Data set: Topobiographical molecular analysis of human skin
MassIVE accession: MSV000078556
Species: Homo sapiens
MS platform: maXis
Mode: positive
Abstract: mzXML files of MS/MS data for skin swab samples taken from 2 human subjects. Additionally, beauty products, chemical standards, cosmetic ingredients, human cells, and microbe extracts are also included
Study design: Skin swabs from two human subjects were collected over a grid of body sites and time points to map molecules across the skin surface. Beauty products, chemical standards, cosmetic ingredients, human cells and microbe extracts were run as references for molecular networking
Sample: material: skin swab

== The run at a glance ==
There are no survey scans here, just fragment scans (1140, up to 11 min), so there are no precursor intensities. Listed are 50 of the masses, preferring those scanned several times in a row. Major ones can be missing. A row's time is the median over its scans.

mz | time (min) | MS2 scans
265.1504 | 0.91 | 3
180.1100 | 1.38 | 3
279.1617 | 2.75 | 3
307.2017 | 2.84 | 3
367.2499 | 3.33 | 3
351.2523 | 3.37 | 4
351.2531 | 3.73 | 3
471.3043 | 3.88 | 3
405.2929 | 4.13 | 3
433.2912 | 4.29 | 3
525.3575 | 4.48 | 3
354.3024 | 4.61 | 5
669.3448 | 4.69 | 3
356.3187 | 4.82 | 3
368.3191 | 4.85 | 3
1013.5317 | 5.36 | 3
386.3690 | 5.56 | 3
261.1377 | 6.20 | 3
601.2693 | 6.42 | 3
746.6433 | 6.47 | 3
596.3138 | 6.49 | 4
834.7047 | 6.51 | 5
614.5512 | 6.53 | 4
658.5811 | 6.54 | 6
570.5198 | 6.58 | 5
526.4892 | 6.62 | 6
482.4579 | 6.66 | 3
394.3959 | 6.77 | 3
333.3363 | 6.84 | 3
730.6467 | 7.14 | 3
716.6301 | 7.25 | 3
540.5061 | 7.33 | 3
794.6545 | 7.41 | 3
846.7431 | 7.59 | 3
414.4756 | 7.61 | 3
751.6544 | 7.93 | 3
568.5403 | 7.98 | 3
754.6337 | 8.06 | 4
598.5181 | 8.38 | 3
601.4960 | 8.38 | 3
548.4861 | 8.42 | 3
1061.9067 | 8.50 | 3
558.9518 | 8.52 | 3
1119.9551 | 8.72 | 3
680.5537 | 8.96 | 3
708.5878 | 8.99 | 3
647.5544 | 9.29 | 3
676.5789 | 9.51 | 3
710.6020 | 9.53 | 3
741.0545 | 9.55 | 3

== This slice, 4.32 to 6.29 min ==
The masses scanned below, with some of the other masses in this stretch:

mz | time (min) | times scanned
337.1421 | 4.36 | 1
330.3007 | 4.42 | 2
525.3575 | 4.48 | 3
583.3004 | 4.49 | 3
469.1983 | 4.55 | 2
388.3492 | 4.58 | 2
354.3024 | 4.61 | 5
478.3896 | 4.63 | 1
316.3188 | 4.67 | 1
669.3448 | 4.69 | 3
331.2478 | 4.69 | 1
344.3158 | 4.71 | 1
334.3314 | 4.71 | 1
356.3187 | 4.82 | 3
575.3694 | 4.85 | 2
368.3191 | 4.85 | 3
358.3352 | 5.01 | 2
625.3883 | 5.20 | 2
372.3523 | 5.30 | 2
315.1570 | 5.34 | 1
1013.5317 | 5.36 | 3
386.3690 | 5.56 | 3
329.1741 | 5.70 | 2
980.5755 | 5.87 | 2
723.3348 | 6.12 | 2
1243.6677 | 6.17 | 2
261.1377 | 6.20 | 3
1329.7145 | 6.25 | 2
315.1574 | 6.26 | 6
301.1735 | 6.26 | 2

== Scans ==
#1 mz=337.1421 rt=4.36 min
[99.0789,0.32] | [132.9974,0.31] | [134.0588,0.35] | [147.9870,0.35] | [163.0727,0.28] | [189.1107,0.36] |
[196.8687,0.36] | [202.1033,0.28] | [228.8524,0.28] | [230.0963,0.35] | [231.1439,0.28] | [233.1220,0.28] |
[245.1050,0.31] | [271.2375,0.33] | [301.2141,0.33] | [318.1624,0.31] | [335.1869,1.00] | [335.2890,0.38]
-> Ion formula probably C19H22NaO4+. Another ion of the same compound would help confirm this.

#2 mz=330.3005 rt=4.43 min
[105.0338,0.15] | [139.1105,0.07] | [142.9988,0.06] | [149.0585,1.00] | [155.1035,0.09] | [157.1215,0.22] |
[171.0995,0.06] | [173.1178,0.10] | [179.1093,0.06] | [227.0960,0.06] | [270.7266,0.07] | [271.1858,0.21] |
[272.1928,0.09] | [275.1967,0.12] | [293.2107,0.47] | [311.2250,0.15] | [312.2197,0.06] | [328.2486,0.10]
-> Ion formula probably C19H40NO3+.

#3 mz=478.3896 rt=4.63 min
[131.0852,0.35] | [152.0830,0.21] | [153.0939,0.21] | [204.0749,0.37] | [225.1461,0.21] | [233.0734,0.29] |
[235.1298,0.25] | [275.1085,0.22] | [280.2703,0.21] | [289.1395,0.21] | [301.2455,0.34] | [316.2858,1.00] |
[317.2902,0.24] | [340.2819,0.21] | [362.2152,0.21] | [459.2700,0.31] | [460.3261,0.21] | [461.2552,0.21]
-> Ion formula probably C29H52NO4+.

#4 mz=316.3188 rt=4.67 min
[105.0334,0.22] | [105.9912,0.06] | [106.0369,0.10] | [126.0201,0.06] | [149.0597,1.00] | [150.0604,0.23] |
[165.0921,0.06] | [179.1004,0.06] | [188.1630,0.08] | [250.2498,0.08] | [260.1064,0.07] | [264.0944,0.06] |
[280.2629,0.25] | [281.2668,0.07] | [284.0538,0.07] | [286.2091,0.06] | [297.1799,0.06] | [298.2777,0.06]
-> Ion formula probably C19H42NO2+. A better scan would help confirm this.

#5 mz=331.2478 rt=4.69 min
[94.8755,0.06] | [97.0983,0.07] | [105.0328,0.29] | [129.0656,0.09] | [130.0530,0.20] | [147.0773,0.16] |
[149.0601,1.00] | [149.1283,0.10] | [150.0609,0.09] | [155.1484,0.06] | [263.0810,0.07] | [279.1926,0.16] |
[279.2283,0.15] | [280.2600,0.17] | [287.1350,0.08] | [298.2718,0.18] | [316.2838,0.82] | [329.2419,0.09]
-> Ion formula probably C18H35O5+. A better scan would help confirm this. Some main peaks are unassigned, so the spectrum may be mixed.

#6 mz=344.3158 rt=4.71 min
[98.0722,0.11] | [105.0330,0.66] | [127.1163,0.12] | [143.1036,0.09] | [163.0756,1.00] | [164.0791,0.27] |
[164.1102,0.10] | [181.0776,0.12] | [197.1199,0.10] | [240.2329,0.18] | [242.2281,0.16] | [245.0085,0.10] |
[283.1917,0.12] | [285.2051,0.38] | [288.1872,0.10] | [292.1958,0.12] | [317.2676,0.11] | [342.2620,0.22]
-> Ion formula probably C20H42NO3+. A better scan would help confirm this.

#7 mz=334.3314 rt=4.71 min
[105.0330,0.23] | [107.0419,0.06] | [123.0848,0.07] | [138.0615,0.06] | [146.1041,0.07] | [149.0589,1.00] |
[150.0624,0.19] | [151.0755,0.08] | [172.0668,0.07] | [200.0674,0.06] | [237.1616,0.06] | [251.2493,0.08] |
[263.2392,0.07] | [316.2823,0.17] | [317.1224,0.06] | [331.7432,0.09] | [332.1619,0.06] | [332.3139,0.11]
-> Ion formula probably C19H44NO3+. Another ion of the same compound would help confirm this.

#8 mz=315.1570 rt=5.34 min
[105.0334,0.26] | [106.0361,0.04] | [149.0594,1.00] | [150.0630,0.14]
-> Ion formula probably C19H23O4+.
Peak assignments: 149.0594: C9H9O2+; 105.0334: C7H5O+

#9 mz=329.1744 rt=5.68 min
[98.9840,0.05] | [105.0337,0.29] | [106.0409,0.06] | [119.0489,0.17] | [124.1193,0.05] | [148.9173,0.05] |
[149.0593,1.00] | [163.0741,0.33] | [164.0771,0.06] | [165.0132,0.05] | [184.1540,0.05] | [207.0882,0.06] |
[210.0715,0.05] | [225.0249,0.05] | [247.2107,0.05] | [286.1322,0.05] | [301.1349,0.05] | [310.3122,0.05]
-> Ion formula probably C20H25O4+. A better scan would help confirm this.
Peak assignments: 163.0741: C10H11O2+; 149.0593: C9H9O2+; 119.0489: C8H7O+; 105.0337: C7H5O+

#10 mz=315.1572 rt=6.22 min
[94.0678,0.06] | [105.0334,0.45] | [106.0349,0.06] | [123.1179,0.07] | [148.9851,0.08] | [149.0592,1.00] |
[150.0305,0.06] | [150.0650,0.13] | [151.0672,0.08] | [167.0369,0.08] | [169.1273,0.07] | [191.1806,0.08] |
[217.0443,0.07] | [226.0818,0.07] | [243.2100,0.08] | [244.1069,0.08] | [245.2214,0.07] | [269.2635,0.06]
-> Ion formula probably C17H24NaO4+.
Peak assignments: 217.0443: C10H10NaO4+ (C7H14 lost); 191.1806: C14H23+; 149.0592: C9H9O2+; 123.1179: C9H15+; 105.0334: C7H5O+
Structure candidates for C17H24O4 [M+Na]+, most likely first: 2-octanoyloxyethyl benzoate, CCCCCCCC(=O)OCCOC(=O)c1ccccc1, p=0.19; 2-(2-ethylhexanoyloxy)ethyl benzoate, CCCCC(CC)C(=O)OCCOC(=O)c1ccccc1, p=0.05; something else, p=0.76

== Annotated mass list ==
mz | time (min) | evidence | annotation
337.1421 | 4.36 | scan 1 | tentatively C19H22NaO4+
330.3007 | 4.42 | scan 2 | tentatively C19H40NO3+
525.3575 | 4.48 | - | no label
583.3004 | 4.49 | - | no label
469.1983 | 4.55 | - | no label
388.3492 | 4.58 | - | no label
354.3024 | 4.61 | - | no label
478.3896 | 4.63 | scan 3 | tentatively C29H52NO4+
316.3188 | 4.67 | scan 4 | tentatively C19H42NO2+
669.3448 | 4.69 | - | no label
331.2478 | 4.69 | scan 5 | tentatively C18H35O5+ (the spectrum may be mixed)
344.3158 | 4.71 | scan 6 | tentatively C20H42NO3+
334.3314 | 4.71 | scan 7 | tentatively C19H44NO3+
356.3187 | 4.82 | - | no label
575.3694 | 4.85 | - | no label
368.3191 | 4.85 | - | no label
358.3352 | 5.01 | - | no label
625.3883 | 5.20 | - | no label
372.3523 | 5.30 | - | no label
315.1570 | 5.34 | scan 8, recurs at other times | tentatively C19H23O4+ (perhaps background, or a peak's tail)
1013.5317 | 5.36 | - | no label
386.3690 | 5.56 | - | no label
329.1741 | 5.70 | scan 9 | tentatively C20H25O4+
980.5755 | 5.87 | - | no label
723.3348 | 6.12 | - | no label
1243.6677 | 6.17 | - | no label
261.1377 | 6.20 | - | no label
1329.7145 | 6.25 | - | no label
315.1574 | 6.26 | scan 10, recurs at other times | tentatively C17H24NaO4+ (perhaps background, or a peak's tail)
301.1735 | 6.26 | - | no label